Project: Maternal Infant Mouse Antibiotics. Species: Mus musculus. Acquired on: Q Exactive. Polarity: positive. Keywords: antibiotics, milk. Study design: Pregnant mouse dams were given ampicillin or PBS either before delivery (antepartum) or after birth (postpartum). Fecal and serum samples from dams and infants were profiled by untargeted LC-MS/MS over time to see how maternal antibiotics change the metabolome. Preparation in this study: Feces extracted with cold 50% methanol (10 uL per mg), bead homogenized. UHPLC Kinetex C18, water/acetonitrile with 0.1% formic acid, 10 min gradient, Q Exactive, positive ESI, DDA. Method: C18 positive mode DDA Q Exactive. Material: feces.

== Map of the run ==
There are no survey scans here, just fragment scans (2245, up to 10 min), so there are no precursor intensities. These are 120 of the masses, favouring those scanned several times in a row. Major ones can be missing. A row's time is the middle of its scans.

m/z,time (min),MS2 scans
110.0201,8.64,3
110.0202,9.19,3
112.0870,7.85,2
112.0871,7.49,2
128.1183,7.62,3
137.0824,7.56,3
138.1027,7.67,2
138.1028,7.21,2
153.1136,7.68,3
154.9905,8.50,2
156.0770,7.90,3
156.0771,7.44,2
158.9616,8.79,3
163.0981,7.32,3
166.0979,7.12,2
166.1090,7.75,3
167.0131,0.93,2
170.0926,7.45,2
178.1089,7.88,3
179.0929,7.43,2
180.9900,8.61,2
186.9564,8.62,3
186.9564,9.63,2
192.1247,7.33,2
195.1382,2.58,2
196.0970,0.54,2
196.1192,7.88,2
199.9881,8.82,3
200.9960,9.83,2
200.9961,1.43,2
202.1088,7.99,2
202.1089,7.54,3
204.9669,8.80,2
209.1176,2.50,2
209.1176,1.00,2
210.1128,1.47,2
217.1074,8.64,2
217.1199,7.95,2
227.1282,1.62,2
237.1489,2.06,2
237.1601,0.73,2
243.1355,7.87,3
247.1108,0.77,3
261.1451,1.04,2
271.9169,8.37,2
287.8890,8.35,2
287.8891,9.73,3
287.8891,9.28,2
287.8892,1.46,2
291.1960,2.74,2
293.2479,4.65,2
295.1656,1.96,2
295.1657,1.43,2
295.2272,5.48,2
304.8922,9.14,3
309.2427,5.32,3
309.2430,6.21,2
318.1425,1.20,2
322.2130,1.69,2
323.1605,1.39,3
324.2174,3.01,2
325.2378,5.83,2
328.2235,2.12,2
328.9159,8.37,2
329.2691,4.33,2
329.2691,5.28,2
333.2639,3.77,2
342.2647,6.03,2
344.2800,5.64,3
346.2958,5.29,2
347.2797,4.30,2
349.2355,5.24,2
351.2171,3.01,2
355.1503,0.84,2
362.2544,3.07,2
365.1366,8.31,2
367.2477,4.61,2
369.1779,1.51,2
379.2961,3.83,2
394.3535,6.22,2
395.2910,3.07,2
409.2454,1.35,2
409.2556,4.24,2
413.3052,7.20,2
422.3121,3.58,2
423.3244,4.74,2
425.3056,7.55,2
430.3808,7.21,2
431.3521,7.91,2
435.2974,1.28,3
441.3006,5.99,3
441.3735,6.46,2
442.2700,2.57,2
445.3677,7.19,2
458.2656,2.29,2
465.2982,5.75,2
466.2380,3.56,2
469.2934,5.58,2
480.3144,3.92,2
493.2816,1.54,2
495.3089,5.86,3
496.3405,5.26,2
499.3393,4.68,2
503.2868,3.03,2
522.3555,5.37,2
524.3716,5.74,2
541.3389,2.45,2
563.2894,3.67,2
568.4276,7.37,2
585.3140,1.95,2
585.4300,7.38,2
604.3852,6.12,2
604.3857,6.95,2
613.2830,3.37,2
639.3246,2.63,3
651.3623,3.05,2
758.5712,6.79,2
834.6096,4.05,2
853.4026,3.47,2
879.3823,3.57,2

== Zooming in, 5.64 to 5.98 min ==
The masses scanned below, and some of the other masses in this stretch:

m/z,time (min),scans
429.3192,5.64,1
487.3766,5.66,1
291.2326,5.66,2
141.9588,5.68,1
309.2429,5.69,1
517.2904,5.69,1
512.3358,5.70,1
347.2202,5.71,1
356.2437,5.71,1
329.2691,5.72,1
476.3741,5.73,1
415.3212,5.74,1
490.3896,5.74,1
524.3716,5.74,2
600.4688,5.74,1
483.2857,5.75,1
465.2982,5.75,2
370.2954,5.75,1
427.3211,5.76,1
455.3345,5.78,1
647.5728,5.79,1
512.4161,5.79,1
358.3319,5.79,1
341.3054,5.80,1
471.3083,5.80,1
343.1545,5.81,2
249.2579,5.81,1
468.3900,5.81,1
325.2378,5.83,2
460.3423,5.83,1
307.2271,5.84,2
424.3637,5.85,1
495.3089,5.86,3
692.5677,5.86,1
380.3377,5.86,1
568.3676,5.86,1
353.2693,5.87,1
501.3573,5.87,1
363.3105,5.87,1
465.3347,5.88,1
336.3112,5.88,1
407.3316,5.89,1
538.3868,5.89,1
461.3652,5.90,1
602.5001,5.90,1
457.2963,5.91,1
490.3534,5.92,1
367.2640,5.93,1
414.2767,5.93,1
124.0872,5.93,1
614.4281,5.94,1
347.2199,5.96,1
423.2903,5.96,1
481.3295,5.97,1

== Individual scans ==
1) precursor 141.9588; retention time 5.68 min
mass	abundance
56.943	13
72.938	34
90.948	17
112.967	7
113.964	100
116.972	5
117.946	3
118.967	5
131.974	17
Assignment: Reads as inorganic or metal-containing ion. (p = 0.80)

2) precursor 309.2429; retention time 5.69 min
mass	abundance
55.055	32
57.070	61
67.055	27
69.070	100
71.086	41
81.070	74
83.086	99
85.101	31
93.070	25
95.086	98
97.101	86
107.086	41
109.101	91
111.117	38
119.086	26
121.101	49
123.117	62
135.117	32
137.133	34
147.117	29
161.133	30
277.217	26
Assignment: Composition C19H33O3+; not identified further. (p = 1.00).
Peak assignments:
  277.217 = C18H29O2+
  161.133 = C12H17+
  147.117 = C11H15+
  137.133 = C10H17+
  135.117 = C10H15+
  123.117 = C9H15+
  119.086 = C9H11+
  111.117 = C8H15+
  109.101 = C8H13+
  107.086 = C8H11+
  97.101 = C7H13+
  95.086 = C7H11+
  93.070 = C7H9+
  85.101 = C6H13+
  83.086 = C6H11+
  81.070 = C6H9+
  71.086 = C5H11+
  69.070 = C5H9+
  67.055 = C5H7+
  57.070 = C4H9+
  55.055 = C4H7+

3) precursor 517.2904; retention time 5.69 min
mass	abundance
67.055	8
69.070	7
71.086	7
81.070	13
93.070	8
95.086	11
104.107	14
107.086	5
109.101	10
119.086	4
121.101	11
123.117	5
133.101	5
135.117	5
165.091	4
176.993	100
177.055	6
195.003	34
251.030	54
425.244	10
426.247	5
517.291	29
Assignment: A weak lead: LPG O-18:2, C24H47O8P, [M+Na]+. (p = 0.68).
Peak assignments:
  517.291 = C24H47NaO8P+ precursor
  425.244 = C21H39NaO5P+
  251.030 = C6H13NaO7P+
  195.003 = C3H9NaO6P+
  177.055 = C10H9O3+
  176.993 = C3H7NaO5P+
  165.091 = C10H13O2+
  135.117 = C10H15+
  133.101 = C10H13+
  123.117 = C9H15+
  119.086 = C9H11+
  109.101 = C8H13+
  107.086 = C8H11+
  95.086 = C7H11+
  93.070 = C7H9+
  81.070 = C6H9+
  71.086 = C5H11+
  69.070 = C5H9+
  67.055 = C5H7+

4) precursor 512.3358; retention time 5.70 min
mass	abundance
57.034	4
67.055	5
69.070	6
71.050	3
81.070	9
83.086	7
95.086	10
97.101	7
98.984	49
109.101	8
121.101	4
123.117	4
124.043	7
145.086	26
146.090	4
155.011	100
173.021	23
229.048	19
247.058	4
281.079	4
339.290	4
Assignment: Appears at about the same time as scan 3, and the two masses fit one molecule, C24H47O8P, as [M+Na]+ there and [M+NH4]+ here. The ion is then C24H51NO8P+.
Peak assignments:
  247.058 = C6H16O8P+
  229.048 = C6H14O7P+
  173.021 = C3H10O6P+
  155.011 = C3H8O5P+
  145.086 = C7H13O3+
  109.101 = C8H13+
  98.984 = H4O4P+
  97.101 = C7H13+
  95.086 = C7H11+
  83.086 = C6H11+
  81.070 = C6H9+
  69.070 = C5H9+
  67.055 = C5H7+

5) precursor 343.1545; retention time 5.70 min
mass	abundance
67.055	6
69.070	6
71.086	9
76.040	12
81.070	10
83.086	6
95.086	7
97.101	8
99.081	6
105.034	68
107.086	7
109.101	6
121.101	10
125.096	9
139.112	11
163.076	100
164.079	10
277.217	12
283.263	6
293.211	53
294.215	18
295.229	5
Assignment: [M+H]+ of C20H22O5; best candidate, uncertain: Di(propylene glycol) dibenzoate, CC(COCC(C)OC(=O)c1ccccc1)OC(=O)c1ccccc1. (p = 0.52). Likely class: Benzene and substituted derivatives. This scan alone may not settle the call.
Peak assignments:
  163.076 = C10H11O2+
  139.112 = C9H15O+
  125.096 = C8H13O+
  109.101 = C8H13+
  107.086 = C8H11+
  105.034 = C7H5O+
  99.081 = C6H11O+
  97.101 = C7H13+
  95.086 = C7H11+
  83.086 = C6H11+
  81.070 = C6H9+
  71.086 = C5H11+
  69.070 = C5H9+
  67.055 = C5H7+
Chance of each structure for C20H22O5 [M+H]+:
  Di(propylene glycol) dibenzoate, CC(COCC(C)OC(=O)c1ccccc1)OC(=O)c1ccccc1 0.52
  2-(2-benzoyloxypropoxy)propyl benzoate, CC(COC(=O)c1ccccc1)OCC(C)OC(=O)c1ccccc1 0.12
  1-(1-benzoyloxypropoxy)propyl benzoate, CCC(OC(=O)c1ccccc1)OC(CC)OC(=O)c1ccccc1 0.07
  3-(3-benzoyloxypropoxy)propyl benzoate, O=C(OCCCOCCCOC(=O)c1ccccc1)c1ccccc1 0.07
  2-(1-benzoyloxypropan-2-yloxy)propyl benzoate, CC(COC(=O)c1ccccc1)OC(C)COC(=O)c1ccccc1 0.04
  other 0.18

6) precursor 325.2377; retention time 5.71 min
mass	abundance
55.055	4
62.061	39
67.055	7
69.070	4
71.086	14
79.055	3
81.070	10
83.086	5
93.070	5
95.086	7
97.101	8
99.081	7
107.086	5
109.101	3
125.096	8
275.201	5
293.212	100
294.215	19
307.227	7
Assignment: C19H33O4+; most likely C19H32O4 as [M+H]+. No structure assigned. (p = 0.85).
Peak assignments:
  307.227 = C19H31O3+
  293.212 = C18H29O3+
  275.201 = C18H27O2+
  125.096 = C8H13O+
  107.086 = C8H11+
  99.081 = C6H11O+
  97.101 = C7H13+
  95.086 = C7H11+
  93.070 = C7H9+
  83.086 = C6H11+
  81.070 = C6H9+
  71.086 = C5H11+
  67.055 = C5H7+
  55.055 = C4H7+

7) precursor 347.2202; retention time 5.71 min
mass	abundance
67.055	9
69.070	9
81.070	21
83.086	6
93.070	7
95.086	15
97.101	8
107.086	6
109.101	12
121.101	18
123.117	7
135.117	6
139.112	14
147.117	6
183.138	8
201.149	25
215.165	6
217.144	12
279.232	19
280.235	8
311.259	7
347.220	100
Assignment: Best ion formula, uncertain: C19H32NaO4+. (p = 0.54).
Peak assignments:
  347.220 = C19H32NaO4+ precursor
  279.232 = C18H31O2+
  217.144 = C11H21O4+
  215.165 = C12H23O3+
  201.149 = C11H21O3+
  183.138 = C11H19O2+
  147.117 = C11H15+
  139.112 = C9H15O+
  135.117 = C10H15+
  123.117 = C9H15+
  109.101 = C8H13+
  107.086 = C8H11+
  97.101 = C7H13+
  95.086 = C7H11+
  93.070 = C7H9+
  83.086 = C6H11+
  81.070 = C6H9+
  69.070 = C5H9+
  67.055 = C5H7+

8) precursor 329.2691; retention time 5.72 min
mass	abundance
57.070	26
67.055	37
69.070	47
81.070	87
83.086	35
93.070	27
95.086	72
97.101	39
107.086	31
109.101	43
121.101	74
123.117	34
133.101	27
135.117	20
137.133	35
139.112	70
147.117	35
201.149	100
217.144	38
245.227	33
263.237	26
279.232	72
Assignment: C19H37O4+; most likely C19H36O4 as [M+H]+. No structure assigned. (p = 0.85).
Peak assignments:
  279.232 = C18H31O2+
  263.237 = C18H31O+
  245.227 = C18H29+
  217.144 = C11H21O4+
  201.149 = C11H21O3+
  147.117 = C11H15+
  139.112 = C9H15O+
  137.133 = C10H17+
  135.117 = C10H15+
  133.101 = C10H13+
  123.117 = C9H15+
  109.101 = C8H13+
  107.086 = C8H11+
  97.101 = C7H13+
  95.086 = C7H11+
  93.070 = C7H9+
  83.086 = C6H11+
  81.070 = C6H9+
  69.070 = C5H9+
  67.055 = C5H7+
  57.070 = C4H9+

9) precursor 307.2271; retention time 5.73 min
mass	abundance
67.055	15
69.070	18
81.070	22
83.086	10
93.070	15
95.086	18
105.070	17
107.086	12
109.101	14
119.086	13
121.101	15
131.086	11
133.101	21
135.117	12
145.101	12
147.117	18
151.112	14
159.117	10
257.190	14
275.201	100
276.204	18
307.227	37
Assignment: Elutes with scan 6, and together they fit one molecule, C19H32O4, as [M+H]+ there and [M+H-H2O]+ here. The ion is then C19H31O3+.
Peak assignments:
  307.227 = C19H31O3+ precursor
  275.201 = C18H27O2+
  257.190 = C18H25O+
  159.117 = C12H15+
  151.112 = C10H15O+
  147.117 = C11H15+
  145.101 = C11H13+
  135.117 = C10H15+
  133.101 = C10H13+
  131.086 = C10H11+
  119.086 = C9H11+
  109.101 = C8H13+
  107.086 = C8H11+
  105.070 = C8H9+
  95.086 = C7H11+
  93.070 = C7H9+
  83.086 = C6H11+
  81.070 = C6H9+
  69.070 = C5H9+
  67.055 = C5H7+

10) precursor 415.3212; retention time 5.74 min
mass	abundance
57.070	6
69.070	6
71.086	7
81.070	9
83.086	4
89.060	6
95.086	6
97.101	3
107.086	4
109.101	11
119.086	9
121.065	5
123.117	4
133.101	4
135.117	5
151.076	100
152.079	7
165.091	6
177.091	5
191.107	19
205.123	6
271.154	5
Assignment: Composition C27H43O3+; not identified further. (p = 0.98).
Peak assignments:
  205.123 = C13H17O2+
  191.107 = C12H15O2+
  177.091 = C11H13O2+
  165.091 = C10H13O2+
  151.076 = C9H11O2+
  135.117 = C10H15+
  123.117 = C9H15+
  121.065 = C8H9O+
  119.086 = C9H11+
  109.101 = C8H13+
  95.086 = C7H11+
  81.070 = C6H9+
  71.086 = C5H11+
  69.070 = C5H9+
  57.070 = C4H9+

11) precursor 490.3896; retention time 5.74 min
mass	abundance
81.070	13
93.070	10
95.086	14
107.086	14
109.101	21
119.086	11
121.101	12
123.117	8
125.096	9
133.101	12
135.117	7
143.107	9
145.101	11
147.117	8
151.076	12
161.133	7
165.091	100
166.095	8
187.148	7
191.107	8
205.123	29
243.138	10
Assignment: C30H52NO4+; most likely C30H48O4 as [M+NH4]+. No structure assigned. (p = 0.94). Likely class: Prenol lipids.
Peak assignments:
  243.138 = C16H19O2+
  205.123 = C13H17O2+
  191.107 = C12H15O2+
  187.148 = C14H19+
  165.091 = C10H13O2+
  161.133 = C12H17+
  151.076 = C9H11O2+
  147.117 = C11H15+
  145.101 = C11H13+
  143.107 = C8H15O2+
  135.117 = C10H15+
  133.101 = C10H13+
  125.096 = C8H13O+
  123.117 = C9H15+
  119.086 = C9H11+
  109.101 = C8H13+
  107.086 = C8H11+
  95.086 = C7H11+
  93.070 = C7H9+
  81.070 = C6H9+

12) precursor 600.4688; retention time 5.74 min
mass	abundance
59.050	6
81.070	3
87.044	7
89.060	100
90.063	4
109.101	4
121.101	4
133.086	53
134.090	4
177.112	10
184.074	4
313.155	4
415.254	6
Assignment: Likely Polidocanol, CCCCCCCCCCCCOCCOCCOCCOCCOCCOCCOCCOCCOCCO or a close isomer (C30H62O10, [M+NH4]+). (p = 0.83).
Peak assignments:
  415.254 = C18H39O10+
  177.112 = C8H17O4+
  133.086 = C6H13O3+
  109.101 = C8H13+
  89.060 = C4H9O2+
  87.044 = C4H7O2+
  59.050 = C3H7O+

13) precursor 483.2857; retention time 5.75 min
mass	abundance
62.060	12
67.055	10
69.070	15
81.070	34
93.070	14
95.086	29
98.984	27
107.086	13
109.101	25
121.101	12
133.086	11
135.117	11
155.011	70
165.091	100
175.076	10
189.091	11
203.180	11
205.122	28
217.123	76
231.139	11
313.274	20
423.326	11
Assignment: Fragments with one fitting formula: 165.091 C10H13O2+, 135.117 C10H15+, 133.086 C6H13O3+, 109.101 C8H13+, 107.086 C8H11+, 95.086 C7H11+, 93.070 C7H9+, 81.070 C6H9+, 69.070 C5H9+, 67.055 C5H7+, 62.060 C2H8NO+.

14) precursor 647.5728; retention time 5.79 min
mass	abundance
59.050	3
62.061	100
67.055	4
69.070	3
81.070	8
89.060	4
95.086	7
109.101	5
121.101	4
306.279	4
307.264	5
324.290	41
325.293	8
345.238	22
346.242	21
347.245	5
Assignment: Composition C40H75N2O4+; not identified further. (p = 0.94).
Peak assignments:
  324.290 = C20H38NO2+
  307.264 = C20H35O2+
  109.101 = C8H13+
  95.086 = C7H11+
  81.070 = C6H9+
  67.055 = C5H7+
  62.061 = C2H8NO+

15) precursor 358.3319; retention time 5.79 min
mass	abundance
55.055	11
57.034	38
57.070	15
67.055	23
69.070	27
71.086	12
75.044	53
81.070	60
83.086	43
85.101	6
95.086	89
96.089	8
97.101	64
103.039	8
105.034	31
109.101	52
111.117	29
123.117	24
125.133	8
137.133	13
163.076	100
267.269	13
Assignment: Composition C21H44NO3+; not identified further. (p = 0.96).
Peak assignments:
  267.269 = C18H35O+
  137.133 = C10H17+
  125.133 = C9H17+
  123.117 = C9H15+
  111.117 = C8H15+
  109.101 = C8H13+
  103.039 = C4H7O3+
  97.101 = C7H13+
  95.086 = C7H11+
  85.101 = C6H13+
  83.086 = C6H11+
  81.070 = C6H9+
  75.044 = C3H7O2+
  71.086 = C5H11+
  69.070 = C5H9+
  67.055 = C5H7+
  57.070 = C4H9+
  57.034 = C3H5O+
  55.055 = C4H7+

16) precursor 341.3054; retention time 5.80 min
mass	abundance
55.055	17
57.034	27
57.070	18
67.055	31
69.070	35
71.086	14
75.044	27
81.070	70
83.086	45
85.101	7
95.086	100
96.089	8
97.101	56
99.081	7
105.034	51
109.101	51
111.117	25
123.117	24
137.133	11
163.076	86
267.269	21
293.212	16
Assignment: Composition C21H41O3+; not identified further. (p = 1.00).
Peak assignments:
  267.269 = C18H35O+
  137.133 = C10H17+
  123.117 = C9H15+
  111.117 = C8H15+
  109.101 = C8H13+
  99.081 = C6H11O+
  97.101 = C7H13+
  95.086 = C7H11+
  85.101 = C6H13+
  83.086 = C6H11+
  81.070 = C6H9+
  75.044 = C3H7O2+
  71.086 = C5H11+
  69.070 = C5H9+
  67.055 = C5H7+
  57.070 = C4H9+
  57.034 = C3H5O+
  55.055 = C4H7+

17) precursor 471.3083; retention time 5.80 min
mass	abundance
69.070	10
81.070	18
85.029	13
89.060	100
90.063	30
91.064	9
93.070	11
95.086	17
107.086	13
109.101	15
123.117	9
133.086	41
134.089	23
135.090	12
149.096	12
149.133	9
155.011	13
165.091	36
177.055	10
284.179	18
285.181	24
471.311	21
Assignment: Fragments with one fitting formula: 165.091 C10H13O2+, 149.133 C11H17+, 149.096 C10H13O+, 133.086 C6H13O3+, 123.117 C9H15+, 109.101 C8H13+, 107.086 C8H11+, 95.086 C7H11+, 93.070 C7H9+, 89.060 C4H9O2+, 85.029 C4H5O2+, 81.070 C6H9+, 69.070 C5H9+. Possible markers: 133.086 (polyethylene glycol unit), 89.060 (polyethylene glycol unit). Formula candidates: C22H48O8P+ 0.12.

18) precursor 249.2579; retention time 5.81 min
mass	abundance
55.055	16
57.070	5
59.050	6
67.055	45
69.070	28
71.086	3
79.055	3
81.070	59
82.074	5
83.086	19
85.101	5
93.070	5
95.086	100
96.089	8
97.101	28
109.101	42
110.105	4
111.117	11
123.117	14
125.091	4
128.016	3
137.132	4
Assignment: Composition C18H33+; not identified further. (p = 1.00).
Peak assignments:
  123.117 = C9H15+
  111.117 = C8H15+
  109.101 = C8H13+
  97.101 = C7H13+
  95.086 = C7H11+
  93.070 = C7H9+
  85.101 = C6H13+
  83.086 = C6H11+
  81.070 = C6H9+
  69.070 = C5H9+
  67.055 = C5H7+
  57.070 = C4H9+
  55.055 = C4H7+

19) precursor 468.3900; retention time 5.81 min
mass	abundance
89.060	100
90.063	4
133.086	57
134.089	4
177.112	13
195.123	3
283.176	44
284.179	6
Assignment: C24H54NO7+; most likely C24H50O7 as [M+NH4]+. No structure assigned. (p = 0.84).
Peak assignments:
  283.176 = C12H27O7+
Chance of each structure for C24H50O7 [M+NH4]+:
  Hexaethylene glycol monododecyl ether, CCCCCCCCCCCCOCCOCCOCCOCCOCCOCCO 0.38
  CCCCCCCCCCC(C)OCCOCCOCCOCCOCCOCCO (in silico) 0.05
  other 0.57

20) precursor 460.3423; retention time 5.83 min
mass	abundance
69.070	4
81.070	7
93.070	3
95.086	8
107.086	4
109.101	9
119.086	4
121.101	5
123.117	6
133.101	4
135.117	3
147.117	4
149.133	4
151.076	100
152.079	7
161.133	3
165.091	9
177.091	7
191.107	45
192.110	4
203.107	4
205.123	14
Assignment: Tentatively COc1cc(C)c2c(c1)CCC(C)(CCC=C(C)CCC=C(C)CCCC(C)C(=O)O)O2 or a related isomer (C28H42O4, [M+NH4]+). (p = 0.51).
Peak assignments:
  205.123 = C13H17O2+
  191.107 = C12H15O2+
  177.091 = C11H13O2+
  165.091 = C10H13O2+
  151.076 = C9H11O2+
  123.117 = C9H15+
  109.101 = C8H13+
  107.086 = C8H11+
  95.086 = C7H11+
  81.070 = C6H9+

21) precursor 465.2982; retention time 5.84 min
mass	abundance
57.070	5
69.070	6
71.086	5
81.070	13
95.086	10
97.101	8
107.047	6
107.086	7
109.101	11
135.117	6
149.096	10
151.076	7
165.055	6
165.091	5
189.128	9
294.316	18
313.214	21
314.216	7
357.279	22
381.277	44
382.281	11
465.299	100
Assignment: Elutes with scan 20, and together they fit one molecule, C28H42O4, as [M+NH4]+ there and [M+Na]+ here. The ion is then C28H42NaO4+.
Peak assignments:
  465.299 = C28H42NaO4+ precursor
  381.277 = C24H38NaO2+
  357.279 = C24H37O2+
  313.214 = C19H30NaO2+
  189.128 = C13H17O+
  165.091 = C10H13O2+
  165.055 = C9H9O3+
  151.076 = C9H11O2+
  149.096 = C10H13O+
  135.117 = C10H15+
  109.101 = C8H13+
  107.086 = C8H11+
  107.047 = C5H8NaO+
  97.101 = C7H13+
  95.086 = C7H11+
  81.070 = C6H9+
  71.086 = C5H11+
  69.070 = C5H9+
  57.070 = C4H9+

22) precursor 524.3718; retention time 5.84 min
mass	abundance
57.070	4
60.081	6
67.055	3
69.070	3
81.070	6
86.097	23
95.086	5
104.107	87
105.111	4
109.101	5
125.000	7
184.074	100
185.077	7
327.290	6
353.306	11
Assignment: Fragments are those of a lysophosphatidylcholine. Mass fits LPC 18:0, C26H54NO7P, as [M+H]+. The spectrum gives chain length, not branching or attachment site.
Peak assignments:
  353.306 = C22H41O3+
  327.290 = C20H39O3+
  184.074 = C5H15NO4P+
  125.000 = C2H6O4P+
  109.101 = C8H13+
  104.107 = C5H14NO+
  95.086 = C7H11+
  86.097 = C5H12N+
  81.070 = C6H9+
  60.081 = C3H10N+

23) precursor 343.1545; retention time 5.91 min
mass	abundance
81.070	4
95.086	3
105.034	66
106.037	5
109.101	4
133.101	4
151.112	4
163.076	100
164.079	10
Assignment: [M+H]+ of C20H22O5; best candidate, uncertain: Di(propylene glycol) dibenzoate, CC(COCC(C)OC(=O)c1ccccc1)OC(=O)c1ccccc1. (p = 0.59). Likely class: Benzene and substituted derivatives.
Peak assignments:
  163.076 = C10H11O2+
  133.101 = C10H13+
  109.101 = C8H13+
  105.034 = C7H5O+
  81.070 = C6H9+
Chance of each structure for C20H22O5 [M+H]+:
  Di(propylene glycol) dibenzoate, CC(COCC(C)OC(=O)c1ccccc1)OC(=O)c1ccccc1 0.59
  2-(2-benzoyloxypropoxy)propyl benzoate, CC(COC(=O)c1ccccc1)OCC(C)OC(=O)c1ccccc1 0.11
  3-(3-benzoyloxypropoxy)propyl benzoate, O=C(OCCCOCCCOC(=O)c1ccccc1)c1ccccc1 0.10
  2-(1-benzoyloxypropan-2-yloxy)propyl benzoate, CC(COC(=O)c1ccccc1)OC(C)COC(=O)c1ccccc1 0.09
  other 0.11

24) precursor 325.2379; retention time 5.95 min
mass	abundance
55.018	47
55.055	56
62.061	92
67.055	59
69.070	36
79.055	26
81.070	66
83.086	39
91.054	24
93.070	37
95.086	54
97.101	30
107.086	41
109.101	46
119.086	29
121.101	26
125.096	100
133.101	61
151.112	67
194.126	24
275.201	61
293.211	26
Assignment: C19H33O4+; most likely C19H32O4 as [M+H]+. No structure assigned. (p = 0.82).
Peak assignments:
  293.211 = C18H29O3+
  275.201 = C18H27O2+
  151.112 = C10H15O+
  133.101 = C10H13+
  125.096 = C8H13O+
  119.086 = C9H11+
  109.101 = C8H13+
  107.086 = C8H11+
  97.101 = C7H13+
  95.086 = C7H11+
  93.070 = C7H9+
  91.054 = C7H7+
  83.086 = C6H11+
  81.070 = C6H9+
  79.055 = C6H7+
  69.070 = C5H9+
  67.055 = C5H7+
  55.055 = C4H7+
  55.018 = C3H3O+

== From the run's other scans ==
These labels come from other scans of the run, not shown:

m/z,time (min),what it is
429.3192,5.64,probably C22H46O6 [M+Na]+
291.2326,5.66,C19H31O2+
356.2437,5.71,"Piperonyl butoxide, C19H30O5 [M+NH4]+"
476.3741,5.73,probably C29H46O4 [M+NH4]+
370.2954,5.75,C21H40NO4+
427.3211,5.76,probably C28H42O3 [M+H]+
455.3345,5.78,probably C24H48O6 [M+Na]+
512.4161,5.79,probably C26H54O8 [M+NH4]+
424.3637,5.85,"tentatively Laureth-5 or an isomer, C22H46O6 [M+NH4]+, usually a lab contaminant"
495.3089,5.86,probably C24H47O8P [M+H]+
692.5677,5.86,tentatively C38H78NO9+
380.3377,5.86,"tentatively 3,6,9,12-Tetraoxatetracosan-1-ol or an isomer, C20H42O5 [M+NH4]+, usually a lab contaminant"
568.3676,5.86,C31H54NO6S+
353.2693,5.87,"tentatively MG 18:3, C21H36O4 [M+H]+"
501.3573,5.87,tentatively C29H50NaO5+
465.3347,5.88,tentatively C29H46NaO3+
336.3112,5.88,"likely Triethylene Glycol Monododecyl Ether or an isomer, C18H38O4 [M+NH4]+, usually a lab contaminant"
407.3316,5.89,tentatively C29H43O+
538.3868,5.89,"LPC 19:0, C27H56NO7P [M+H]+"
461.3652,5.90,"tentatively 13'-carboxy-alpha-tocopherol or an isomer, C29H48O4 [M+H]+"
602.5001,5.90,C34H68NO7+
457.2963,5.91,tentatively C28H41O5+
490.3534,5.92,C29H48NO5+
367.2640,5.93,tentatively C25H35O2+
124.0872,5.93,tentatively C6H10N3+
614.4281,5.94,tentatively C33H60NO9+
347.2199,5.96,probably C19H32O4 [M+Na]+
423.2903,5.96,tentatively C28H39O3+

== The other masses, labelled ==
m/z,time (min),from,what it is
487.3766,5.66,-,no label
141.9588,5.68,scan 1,probably an inorganic or metal-containing ion
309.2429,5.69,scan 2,C19H33O3+
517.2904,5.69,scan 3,"tentatively LPG O-18:2, C24H47O8P [M+Na]+"
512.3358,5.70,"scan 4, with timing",probably [M+NH4]+ of the molecule that gives 517.2904 (tentatively LPG O-18:2)
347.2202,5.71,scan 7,tentatively C19H32NaO4+
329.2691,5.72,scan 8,probably C19H36O4 [M+H]+
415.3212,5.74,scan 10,C27H43O3+
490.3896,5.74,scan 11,probably C30H48O4 [M+NH4]+
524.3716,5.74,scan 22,"LPC 18:0, C26H54NO7P [M+H]+"
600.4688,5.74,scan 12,"likely Polidocanol or an isomer, C30H62O10 [M+NH4]+, usually a lab contaminant"
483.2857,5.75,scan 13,no label
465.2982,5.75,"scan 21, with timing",probably [M+Na]+ of the molecule that gives 460.3423 (C28H42O4)
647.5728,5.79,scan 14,C40H75N2O4+
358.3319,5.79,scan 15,C21H44NO3+
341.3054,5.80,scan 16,C21H41O3+
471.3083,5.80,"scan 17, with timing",probably [M+K]+ of the molecule that gives 455.3345 (C24H48O6)
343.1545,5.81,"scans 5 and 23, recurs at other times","tentatively Di(propylene glycol) dibenzoate, C20H22O5 [M+H]+, usually a lab contaminant (perhaps background, or a peak's tail)"
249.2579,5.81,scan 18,C18H33+
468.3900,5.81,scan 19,probably C24H50O7 [M+NH4]+
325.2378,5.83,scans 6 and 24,probably C19H32O4 [M+H]+
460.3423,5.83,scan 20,"tentatively COc1cc(C)c2c(c1)CCC(C)(CCC=C(C)CCC=C(C)CCCC(C)C(=O)O)O2 or an isomer, C28H42O4 [M+NH4]+"
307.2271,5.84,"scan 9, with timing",probably [M+H-H2O]+ of the molecule that gives 325.2378 (C19H32O4)
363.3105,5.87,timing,"probably [M+H]+ of the molecule that gives 380.3377 (tentatively 3,6,9,12-Tetraoxatetracosan-1-ol or an isomer), usually a lab contaminant"
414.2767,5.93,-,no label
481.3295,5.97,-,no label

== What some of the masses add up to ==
- At 5.69 min, 2 masses probably come from one molecule, tentatively LPG O-18:2 (C24H47O8P): 517.2904 [M+Na]+ and 512.3358 [M+NH4]+.
- At 5.78 min, 2 masses probably come from one molecule, C24H48O6: 455.3345 [M+Na]+ and 471.3083 [M+K]+.
- At 5.83 min, 2 masses probably come from one molecule, C19H32O4: 325.2378 [M+H]+ and 307.2271 [M+H-H2O]+.
- At 5.83 min, 2 masses probably come from one molecule, tentatively COc1cc(C)c2c(c1)CCC(C)(CCC=C(C)CCC=C(C)CCCC(C)C(=O)O)O2 or an isomer (C28H42O4): 460.3423 [M+NH4]+ and 465.2982 [M+Na]+.
- At 5.86 min, 2 masses probably come from one molecule, tentatively 3,6,9,12-Tetraoxatetracosan-1-ol or an isomer (C20H42O5), usually a lab contaminant: 380.3377 [M+NH4]+ and 363.3105 [M+H]+.